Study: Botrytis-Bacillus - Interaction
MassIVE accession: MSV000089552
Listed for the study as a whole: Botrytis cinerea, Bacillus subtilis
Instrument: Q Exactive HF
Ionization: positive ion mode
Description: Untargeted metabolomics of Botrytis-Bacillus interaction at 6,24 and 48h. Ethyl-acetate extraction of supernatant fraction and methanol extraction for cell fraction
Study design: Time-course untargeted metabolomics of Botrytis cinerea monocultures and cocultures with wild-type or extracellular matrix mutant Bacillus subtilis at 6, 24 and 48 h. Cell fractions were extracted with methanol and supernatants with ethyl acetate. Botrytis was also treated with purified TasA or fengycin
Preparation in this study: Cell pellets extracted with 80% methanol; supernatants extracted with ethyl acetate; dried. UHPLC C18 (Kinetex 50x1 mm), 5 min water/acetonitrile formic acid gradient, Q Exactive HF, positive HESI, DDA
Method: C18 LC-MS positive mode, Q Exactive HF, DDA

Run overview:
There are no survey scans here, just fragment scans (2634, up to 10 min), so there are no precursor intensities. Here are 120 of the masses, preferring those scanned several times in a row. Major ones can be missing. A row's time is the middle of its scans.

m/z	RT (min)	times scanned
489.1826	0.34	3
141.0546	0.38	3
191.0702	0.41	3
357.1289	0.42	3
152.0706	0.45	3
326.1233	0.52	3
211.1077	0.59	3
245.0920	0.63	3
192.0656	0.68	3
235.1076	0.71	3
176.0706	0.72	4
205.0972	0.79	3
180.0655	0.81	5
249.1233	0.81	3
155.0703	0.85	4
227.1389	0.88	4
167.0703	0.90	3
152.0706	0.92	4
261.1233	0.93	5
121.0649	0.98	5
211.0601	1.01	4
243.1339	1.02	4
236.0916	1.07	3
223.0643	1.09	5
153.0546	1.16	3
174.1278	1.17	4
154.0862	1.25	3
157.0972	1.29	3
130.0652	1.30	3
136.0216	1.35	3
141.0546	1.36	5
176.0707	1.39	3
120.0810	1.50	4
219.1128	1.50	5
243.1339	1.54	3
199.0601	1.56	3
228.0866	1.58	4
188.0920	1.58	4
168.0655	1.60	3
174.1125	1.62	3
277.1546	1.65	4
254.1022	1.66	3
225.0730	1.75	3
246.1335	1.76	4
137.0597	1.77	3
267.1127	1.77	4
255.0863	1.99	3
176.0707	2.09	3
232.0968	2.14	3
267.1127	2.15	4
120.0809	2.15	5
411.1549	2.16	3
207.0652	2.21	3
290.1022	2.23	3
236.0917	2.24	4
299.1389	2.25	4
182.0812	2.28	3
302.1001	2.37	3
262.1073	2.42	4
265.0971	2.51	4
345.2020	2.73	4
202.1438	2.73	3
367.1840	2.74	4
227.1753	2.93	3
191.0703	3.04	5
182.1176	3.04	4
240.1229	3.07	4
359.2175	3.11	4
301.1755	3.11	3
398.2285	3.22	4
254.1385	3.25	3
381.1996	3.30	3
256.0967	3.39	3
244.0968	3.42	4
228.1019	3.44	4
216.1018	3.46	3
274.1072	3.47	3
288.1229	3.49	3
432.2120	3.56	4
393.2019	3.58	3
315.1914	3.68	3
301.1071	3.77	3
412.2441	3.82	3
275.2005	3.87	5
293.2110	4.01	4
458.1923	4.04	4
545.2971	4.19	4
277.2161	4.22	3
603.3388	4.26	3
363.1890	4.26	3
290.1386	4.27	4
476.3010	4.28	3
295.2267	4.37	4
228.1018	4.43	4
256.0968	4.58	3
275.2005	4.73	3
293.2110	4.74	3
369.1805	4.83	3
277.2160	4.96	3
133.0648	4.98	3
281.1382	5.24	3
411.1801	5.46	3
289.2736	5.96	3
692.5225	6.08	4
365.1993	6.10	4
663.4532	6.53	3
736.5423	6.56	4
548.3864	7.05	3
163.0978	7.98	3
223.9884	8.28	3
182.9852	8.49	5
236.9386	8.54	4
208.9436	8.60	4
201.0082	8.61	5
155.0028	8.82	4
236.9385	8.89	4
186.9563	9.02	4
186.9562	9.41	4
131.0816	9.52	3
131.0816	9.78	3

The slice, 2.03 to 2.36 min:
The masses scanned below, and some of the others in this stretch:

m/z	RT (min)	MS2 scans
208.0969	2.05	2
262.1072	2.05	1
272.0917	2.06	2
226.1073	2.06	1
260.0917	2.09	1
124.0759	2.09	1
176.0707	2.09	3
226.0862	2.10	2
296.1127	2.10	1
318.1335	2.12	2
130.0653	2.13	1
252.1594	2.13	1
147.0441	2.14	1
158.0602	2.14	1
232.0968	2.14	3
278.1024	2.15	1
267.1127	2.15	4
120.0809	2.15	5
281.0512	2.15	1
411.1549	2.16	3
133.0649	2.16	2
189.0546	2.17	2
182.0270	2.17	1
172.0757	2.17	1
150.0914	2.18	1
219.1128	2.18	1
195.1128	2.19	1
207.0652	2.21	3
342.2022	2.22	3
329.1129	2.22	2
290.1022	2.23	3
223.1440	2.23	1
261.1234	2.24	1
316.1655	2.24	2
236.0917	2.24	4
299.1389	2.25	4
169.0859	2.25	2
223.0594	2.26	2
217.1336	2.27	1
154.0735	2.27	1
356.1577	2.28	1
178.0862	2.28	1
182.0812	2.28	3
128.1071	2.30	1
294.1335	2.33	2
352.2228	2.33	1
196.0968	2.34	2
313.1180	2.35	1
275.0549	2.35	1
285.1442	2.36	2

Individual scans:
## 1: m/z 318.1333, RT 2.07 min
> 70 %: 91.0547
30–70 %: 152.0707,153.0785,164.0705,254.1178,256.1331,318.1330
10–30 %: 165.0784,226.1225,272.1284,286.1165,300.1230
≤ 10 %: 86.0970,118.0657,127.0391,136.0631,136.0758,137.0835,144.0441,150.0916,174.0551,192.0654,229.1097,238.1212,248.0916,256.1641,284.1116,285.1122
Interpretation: C17H20NO5+; most likely C17H19NO5 as [M+H]+. No structure assigned.
Assigned peaks: 318.1330: precursor; 300.1230: C17H18NO4+; 272.1284: C16H18NO3+; 256.1331: C16H18NO2+; 254.1178: C16H16NO2+; 226.1225: C15H16NO+; 174.0551: C10H8NO2+; 165.0784: C9H11NO2+•; 164.0705: C9H10NO2+; 153.0785: C8H11NO2+•; 152.0707: C8H10NO2+; 136.0758: C8H10NO+; 127.0391: C6H7O3+; 91.0547: C7H7+; 86.0970: C5H12N+

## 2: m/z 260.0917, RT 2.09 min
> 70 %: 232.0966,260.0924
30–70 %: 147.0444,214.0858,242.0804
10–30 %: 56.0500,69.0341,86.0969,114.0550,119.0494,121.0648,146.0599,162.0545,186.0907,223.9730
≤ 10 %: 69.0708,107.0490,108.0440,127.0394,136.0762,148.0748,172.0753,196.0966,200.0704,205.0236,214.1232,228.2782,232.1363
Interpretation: Ion formula C14H14NO4+; adduct and structure open. Likely class: Carboxylic acids and derivatives.
Assigned peaks: 260.0924: precursor; 232.0966: C13H14NO3+; 200.0704: C12H10NO2+; 172.0753: C11H10NO+; 162.0545: C9H8NO2+; 147.0444: C9H7O2+; 146.0599: C9H8NO+; 136.0762: C8H10NO+; 127.0394: C6H7O3+; 121.0648: C8H9O+; 119.0494: C8H7O+; 114.0550: C5H8NO2+; 108.0440: C6H6NO+; 107.0490: C7H7O+; 69.0708: C5H9+; 69.0341: C4H5O+; 56.0500: C3H6N+

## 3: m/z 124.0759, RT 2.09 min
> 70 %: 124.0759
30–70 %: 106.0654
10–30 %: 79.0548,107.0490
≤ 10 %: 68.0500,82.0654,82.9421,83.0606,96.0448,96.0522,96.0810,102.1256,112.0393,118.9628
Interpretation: Ion formula C7H10NO+; adduct and structure open.
Assigned peaks: 124.0759: precursor; 107.0490: C7H7O+; 106.0654: C7H8N+; 96.0810: C6H10N+; 96.0448: C5H6NO+; 82.0654: C5H8N+; 79.0548: C6H7+; 68.0500: C4H6N+

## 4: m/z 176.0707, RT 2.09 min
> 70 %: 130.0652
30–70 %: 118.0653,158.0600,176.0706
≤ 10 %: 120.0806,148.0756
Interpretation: Ion formula C10H10NO2+; adduct and structure open.
Assigned peaks: 176.0706: precursor; 158.0600: C10H8NO+; 148.0756: C9H10NO+; 130.0652: C9H8N+; 118.0653: C8H8N+

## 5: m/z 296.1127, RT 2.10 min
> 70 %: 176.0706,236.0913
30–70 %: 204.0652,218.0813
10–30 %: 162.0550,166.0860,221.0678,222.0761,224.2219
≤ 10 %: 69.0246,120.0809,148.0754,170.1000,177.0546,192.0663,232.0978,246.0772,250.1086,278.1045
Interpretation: C14H18NO6+; most likely C14H17NO6 as [M+H]+. No structure assigned.
Assigned peaks: 250.1086: C13H16NO4+; 246.0772: C13H12NO4+; 232.0978: C13H14NO3+; 222.0761: C11H12NO4+; 218.0813: C12H12NO3+; 204.0652: C11H10NO3+; 192.0663: C10H10NO3+; 177.0546: C10H9O3+; 176.0706: C10H10NO2+; 166.0860: C9H12NO2+; 162.0550: C9H8NO2+; 148.0754: C9H10NO+; 120.0809: C8H10N+

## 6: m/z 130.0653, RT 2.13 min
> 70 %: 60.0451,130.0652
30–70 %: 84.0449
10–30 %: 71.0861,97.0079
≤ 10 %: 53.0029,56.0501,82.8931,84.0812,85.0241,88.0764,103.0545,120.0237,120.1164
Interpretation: Ion formula probably C9H8N+. A better scan would help confirm this.

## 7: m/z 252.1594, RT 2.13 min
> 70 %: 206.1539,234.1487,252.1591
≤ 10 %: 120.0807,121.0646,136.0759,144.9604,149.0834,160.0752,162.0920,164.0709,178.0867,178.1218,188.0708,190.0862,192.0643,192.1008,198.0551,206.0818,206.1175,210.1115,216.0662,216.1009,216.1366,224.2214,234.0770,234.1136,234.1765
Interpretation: C14H22NO3+; most likely C14H21NO3 as [M+H]+. No structure assigned.
Assigned peaks: 252.1591: precursor; 234.1487: C14H20NO2+; 206.1539: C13H20NO+; 206.1175: C12H16NO2+
Possible structures for C14H21NO3 [M+H]+ (probability): CC(C)CC(NCCc1ccc(O)cc1)C(=O)O 0.10; 8-(5-hydroxy-6-methyl-2-pyridinyl)octanoic acid, Cc1nc(CCCCCCCC(=O)O)ccc1O 0.06; 2-[(2-hydroxy-2-phenylethyl)amino]-4-methylpentanoic acid, CC(C)CC(NCC(O)c1ccccc1)C(=O)O 0.05; other 0.79

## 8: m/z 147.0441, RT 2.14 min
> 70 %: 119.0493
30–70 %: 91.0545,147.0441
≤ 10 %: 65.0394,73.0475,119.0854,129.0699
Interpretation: Ion formula C9H7O2+; adduct and structure open.
Assigned peaks: 147.0441: precursor; 119.0493: C8H7O+; 91.0545: C7H7+

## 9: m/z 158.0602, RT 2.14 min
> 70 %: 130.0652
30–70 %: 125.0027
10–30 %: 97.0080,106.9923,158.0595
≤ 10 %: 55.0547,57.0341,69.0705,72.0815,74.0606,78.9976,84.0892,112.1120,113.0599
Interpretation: Ion formula C10H8NO+; adduct and structure open. Another ion of the same compound would help confirm this.
Assigned peaks: 158.0595: precursor; 130.0652: C9H8N+

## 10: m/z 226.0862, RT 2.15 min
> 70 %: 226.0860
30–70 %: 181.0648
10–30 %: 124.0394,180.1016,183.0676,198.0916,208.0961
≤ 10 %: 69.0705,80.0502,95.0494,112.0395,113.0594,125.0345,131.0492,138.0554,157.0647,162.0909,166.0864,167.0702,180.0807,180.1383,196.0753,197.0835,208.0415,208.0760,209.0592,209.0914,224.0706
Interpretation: Ion formula C14H12NO2+; adduct and structure open.
Assigned peaks: 226.0860: precursor; 208.0760: C14H10NO+; 198.0916: C13H12NO+; 197.0835: C13H11NO+•; 196.0753: C13H10NO+; 183.0676: C12H9NO+•; 181.0648: C13H9O+; 180.0807: C13H10N+; 157.0647: C11H9O+; 138.0554: C7H8NO2+; 131.0492: C9H7O+; 124.0394: C6H6NO2+; 112.0395: C5H6NO2+; 80.0502: C5H6N+

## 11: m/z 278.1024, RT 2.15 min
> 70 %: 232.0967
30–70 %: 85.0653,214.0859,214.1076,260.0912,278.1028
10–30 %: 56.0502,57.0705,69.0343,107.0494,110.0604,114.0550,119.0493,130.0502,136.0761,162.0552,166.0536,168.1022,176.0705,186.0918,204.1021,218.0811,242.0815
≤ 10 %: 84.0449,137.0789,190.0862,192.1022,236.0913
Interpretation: Ion formula C14H16NO5+; adduct and structure open. Likely class: Carboxylic acids and derivatives.
Assigned peaks: 278.1028: precursor; 242.0815: C14H12NO3+; 232.0967: C13H14NO3+; 218.0811: C12H12NO3+; 214.0859: C13H12NO2+; 204.1021: C12H14NO2+; 192.1022: C11H14NO2+; 190.0862: C11H12NO2+; 186.0918: C12H12NO+; 176.0705: C10H10NO2+; 162.0552: C9H8NO2+; 136.0761: C8H10NO+; 130.0502: C5H8NO3+; 119.0493: C8H7O+; 114.0550: C5H8NO2+; 110.0604: C6H8NO+; 107.0494: C7H7O+; 85.0653: C5H9O+; 84.0449: C4H6NO+; 69.0343: C4H5O+; 57.0705: C4H9+; 56.0502: C3H6N+
Possible structures for C14H15NO5 [M+H]+ (probability): CC1CC(=O)N(C(Cc2ccc(O)cc2)C(=O)O)C1=O 0.31; O=C(O)C(Cc1ccc(O)cc1)N1C(=O)CCCC1=O 0.06; other 0.63

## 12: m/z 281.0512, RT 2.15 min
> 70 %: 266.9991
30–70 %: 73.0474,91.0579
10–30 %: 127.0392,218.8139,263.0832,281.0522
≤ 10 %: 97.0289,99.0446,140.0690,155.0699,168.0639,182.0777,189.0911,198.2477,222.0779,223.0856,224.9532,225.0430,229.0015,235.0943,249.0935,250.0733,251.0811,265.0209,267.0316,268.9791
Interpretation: Likely siloxane background ion.

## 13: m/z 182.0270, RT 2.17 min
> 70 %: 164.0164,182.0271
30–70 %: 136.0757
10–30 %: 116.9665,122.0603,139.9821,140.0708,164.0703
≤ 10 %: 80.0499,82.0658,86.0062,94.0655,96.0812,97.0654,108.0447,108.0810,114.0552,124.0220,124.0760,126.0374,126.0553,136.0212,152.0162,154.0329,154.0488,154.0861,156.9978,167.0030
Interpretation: C8H8NO2S+; most likely C8H7NO2S as [M+H]+. No structure assigned.

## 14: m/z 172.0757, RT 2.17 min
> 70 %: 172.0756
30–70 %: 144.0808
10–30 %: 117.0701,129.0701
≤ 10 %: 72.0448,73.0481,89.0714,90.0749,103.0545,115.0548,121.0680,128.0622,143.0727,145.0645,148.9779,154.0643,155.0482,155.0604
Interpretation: Ion formula C11H10NO+; adduct and structure open.
Assigned peaks: 172.0756: precursor; 145.0645: C10H9O+; 144.0808: C10H10N+; 129.0701: C10H9+; 117.0701: C9H9+; 103.0545: C8H7+; 72.0448: C3H6NO+
Possible structures for C11H11NO2 [M+H-H2O]+ (probability): Phensuximide, CN1C(=O)CC(c2ccccc2)C1=O 0.10; other 0.90

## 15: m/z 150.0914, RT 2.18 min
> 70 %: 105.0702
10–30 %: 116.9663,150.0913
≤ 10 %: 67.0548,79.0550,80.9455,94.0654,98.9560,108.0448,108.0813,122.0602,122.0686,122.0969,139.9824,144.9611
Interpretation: Ion formula C9H12NO+; adduct and structure open.
Assigned peaks: 150.0913: precursor; 122.0602: C7H8NO+; 105.0702: C8H9+

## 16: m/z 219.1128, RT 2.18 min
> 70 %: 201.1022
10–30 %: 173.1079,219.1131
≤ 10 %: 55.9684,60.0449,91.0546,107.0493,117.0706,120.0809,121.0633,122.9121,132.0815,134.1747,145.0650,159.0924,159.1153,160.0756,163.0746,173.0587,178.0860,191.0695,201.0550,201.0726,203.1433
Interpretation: C12H15N2O2+; most likely C12H14N2O2 as [M+H]+. No structure assigned.
Assigned peaks: 219.1131: precursor; 201.1022: C12H13N2O+; 173.1079: C11H13N2+; 145.0650: C10H9O+; 120.0809: C8H10N+

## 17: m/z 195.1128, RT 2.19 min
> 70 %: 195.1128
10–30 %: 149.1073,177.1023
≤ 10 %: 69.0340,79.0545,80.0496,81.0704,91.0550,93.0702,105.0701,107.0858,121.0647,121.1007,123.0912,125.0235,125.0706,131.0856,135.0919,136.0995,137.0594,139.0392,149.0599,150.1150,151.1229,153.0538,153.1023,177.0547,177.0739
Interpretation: Ion formula C10H15N2O2+; adduct and structure open.
Assigned peaks: 195.1128: precursor; 177.1023: C10H13N2O+; 153.1023: C8H13N2O+; 151.1229: C9H15N2+; 150.1150: C9H14N2+•; 149.1073: C9H13N2+; 149.0599: C9H9O2+; 136.0995: C8H12N2+•; 135.0919: C8H11N2+; 125.0706: C6H9N2O+; 121.0647: C8H9O+; 105.0701: C8H9+; 93.0702: C7H9+; 81.0704: C6H9+

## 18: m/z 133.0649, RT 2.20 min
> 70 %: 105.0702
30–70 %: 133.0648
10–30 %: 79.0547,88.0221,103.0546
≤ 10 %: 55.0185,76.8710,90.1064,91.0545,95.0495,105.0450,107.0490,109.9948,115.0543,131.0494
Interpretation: Ion formula C9H9O+; adduct and structure open.
Assigned peaks: 133.0648: precursor; 115.0543: C9H7+; 105.0702: C8H9+; 103.0546: C8H7+; 95.0495: C6H7O+; 91.0545: C7H7+; 79.0547: C6H7+; 55.0185: C3H3O+

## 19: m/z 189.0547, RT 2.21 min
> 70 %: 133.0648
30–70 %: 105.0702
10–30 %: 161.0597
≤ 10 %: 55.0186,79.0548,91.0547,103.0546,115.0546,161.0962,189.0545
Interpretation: Ion formula C11H9O3+; adduct and structure open.
Assigned peaks: 189.0545: precursor; 161.0597: C10H9O2+; 133.0648: C9H9O+; 105.0702: C8H9+

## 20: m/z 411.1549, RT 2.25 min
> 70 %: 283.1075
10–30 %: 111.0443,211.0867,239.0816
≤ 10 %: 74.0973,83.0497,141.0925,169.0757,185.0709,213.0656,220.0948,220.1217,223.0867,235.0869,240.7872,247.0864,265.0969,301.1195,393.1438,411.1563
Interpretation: Ion formula probably C22H23N2O6+.
Assigned peaks: 411.1563: precursor; 283.1075: C16H15N2O3+; 265.0969: C16H13N2O2+; 247.0864: C16H11N2O+; 239.0816: C14H11N2O2+; 235.0869: C15H11N2O+; 211.0867: C13H11N2O+; 185.0709: C11H9N2O+; 111.0443: C6H7O2+

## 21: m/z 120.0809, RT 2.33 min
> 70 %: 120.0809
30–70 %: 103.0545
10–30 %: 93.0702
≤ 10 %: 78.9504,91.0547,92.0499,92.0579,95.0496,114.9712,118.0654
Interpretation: Ion formula C8H10N+; adduct and structure open. Likely class: Organonitrogen compounds. Possibly formed in the source.
Assigned peaks: 120.0809: precursor; 103.0545: C8H7+; 93.0702: C7H9+; 91.0547: C7H7+

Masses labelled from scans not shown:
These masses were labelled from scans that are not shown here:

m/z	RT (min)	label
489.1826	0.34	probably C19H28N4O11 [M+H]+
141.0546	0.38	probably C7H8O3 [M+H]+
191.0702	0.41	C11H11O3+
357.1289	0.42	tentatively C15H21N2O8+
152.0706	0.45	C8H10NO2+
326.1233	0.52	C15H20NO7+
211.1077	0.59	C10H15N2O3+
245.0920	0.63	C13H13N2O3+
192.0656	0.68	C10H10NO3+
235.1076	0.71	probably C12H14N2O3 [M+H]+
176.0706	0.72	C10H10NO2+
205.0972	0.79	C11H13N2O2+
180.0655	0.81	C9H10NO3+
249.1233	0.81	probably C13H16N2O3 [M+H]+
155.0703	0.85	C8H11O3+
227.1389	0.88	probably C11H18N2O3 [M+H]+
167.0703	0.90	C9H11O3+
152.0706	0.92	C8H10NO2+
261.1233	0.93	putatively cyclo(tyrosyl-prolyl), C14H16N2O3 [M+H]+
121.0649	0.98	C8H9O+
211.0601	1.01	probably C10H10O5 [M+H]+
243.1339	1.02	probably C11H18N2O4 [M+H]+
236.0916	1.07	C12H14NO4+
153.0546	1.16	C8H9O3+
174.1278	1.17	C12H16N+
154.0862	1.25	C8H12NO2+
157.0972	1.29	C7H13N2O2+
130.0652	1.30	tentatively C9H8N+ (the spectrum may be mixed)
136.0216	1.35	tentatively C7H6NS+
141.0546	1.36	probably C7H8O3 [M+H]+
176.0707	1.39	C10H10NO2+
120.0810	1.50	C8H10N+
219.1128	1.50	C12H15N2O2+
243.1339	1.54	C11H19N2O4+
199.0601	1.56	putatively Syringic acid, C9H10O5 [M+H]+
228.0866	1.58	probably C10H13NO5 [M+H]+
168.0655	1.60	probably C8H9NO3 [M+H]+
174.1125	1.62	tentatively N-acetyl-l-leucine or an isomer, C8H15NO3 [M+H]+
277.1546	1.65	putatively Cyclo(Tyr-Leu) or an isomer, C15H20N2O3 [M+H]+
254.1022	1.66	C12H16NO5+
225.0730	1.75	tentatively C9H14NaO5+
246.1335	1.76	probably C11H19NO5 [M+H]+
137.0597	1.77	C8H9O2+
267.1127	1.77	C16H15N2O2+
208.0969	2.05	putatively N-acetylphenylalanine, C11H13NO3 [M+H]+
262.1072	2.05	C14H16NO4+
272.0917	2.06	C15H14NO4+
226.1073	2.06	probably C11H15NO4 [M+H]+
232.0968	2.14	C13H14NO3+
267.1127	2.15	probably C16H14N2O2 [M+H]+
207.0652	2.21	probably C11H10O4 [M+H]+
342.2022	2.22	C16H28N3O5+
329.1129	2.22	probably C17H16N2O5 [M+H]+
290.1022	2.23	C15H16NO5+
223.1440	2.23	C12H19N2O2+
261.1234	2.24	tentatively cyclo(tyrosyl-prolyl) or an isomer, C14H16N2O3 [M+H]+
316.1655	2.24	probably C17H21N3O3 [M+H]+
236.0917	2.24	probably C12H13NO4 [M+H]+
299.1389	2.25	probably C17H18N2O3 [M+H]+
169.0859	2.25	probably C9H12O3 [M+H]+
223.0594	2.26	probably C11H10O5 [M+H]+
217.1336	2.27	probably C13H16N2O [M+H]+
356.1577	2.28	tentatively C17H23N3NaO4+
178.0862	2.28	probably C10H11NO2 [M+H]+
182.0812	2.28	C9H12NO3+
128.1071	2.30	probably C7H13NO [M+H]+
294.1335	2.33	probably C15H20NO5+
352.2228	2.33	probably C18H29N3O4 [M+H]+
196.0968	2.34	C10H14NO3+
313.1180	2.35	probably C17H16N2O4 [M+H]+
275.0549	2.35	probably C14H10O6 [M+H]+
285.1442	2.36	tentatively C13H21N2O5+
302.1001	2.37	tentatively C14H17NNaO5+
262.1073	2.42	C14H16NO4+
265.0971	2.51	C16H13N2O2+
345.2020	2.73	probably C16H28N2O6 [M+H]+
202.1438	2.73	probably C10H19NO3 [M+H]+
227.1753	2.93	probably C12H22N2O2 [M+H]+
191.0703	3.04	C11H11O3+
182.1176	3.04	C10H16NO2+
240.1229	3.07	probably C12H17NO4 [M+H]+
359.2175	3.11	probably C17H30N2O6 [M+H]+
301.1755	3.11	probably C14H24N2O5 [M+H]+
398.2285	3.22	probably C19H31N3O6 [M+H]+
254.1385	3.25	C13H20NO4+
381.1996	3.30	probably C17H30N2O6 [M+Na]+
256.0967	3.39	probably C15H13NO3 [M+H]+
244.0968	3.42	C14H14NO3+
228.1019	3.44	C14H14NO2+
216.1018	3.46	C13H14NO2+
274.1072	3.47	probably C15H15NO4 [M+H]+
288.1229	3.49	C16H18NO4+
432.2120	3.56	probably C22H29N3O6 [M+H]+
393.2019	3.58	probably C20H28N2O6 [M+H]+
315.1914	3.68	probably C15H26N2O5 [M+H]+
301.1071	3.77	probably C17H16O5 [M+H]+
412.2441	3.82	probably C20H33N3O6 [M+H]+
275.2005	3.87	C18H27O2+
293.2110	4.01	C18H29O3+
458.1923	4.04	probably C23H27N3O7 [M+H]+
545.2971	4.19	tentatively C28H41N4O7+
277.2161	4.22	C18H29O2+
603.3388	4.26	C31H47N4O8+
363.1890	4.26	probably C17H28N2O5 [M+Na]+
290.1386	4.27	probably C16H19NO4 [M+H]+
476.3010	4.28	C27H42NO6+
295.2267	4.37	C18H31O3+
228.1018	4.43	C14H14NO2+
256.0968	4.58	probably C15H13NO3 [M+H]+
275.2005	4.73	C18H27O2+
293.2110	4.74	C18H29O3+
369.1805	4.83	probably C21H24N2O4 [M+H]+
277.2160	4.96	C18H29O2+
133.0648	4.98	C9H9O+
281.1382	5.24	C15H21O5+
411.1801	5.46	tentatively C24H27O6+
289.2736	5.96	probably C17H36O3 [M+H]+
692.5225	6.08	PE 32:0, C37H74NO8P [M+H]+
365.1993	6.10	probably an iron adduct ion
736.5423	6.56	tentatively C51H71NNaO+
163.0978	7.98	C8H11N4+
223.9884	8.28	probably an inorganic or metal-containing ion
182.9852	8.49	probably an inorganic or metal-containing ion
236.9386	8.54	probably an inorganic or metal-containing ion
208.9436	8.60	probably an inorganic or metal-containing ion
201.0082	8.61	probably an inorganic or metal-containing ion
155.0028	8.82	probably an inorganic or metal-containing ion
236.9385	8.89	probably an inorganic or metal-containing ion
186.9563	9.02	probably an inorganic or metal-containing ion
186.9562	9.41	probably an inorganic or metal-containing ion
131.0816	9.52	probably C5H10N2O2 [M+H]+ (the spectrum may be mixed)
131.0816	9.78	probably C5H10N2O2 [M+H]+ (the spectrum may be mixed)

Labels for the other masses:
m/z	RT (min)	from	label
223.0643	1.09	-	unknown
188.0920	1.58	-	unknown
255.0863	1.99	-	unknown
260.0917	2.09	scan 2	C14H14NO4+
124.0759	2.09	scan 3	C7H10NO+
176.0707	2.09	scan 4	C10H10NO2+
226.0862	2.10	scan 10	C14H12NO2+
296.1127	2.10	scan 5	probably C14H17NO6 [M+H]+
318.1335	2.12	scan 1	probably C17H19NO5 [M+H]+
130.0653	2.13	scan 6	tentatively C9H8N+
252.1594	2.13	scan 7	probably C14H21NO3 [M+H]+
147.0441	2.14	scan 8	C9H7O2+
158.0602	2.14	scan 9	probably C10H8NO+
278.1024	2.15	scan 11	C14H16NO5+
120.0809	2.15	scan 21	C8H10N+
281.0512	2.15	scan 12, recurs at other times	probably a siloxane background ion (perhaps background, or a peak's tail)
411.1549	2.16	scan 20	tentatively C22H23N2O6+
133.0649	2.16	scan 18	C9H9O+
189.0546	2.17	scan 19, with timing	probably [M+H-H2O]+ of the molecule that gives 207.0652 (C11H10O4)
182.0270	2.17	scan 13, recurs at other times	probably C8H7NO2S [M+H]+ (perhaps background, or a peak's tail)
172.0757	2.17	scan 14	C11H10NO+
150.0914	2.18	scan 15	C9H12NO+
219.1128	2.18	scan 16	probably C12H14N2O2 [M+H]+
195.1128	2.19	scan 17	C10H15N2O2+
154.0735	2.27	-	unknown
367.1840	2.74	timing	probably [M+Na]+ of the molecule that gives 345.2020 (C16H28N2O6)
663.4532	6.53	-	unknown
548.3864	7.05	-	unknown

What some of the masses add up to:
- At 2.21 min, 2 masses probably come from one molecule, C11H10O4: 207.0652 [M+H]+ and 189.0546 [M+H-H2O]+.
- At 2.73 min, 2 masses probably come from one molecule, C16H28N2O6: 345.2020 [M+H]+ and 367.1840 [M+Na]+.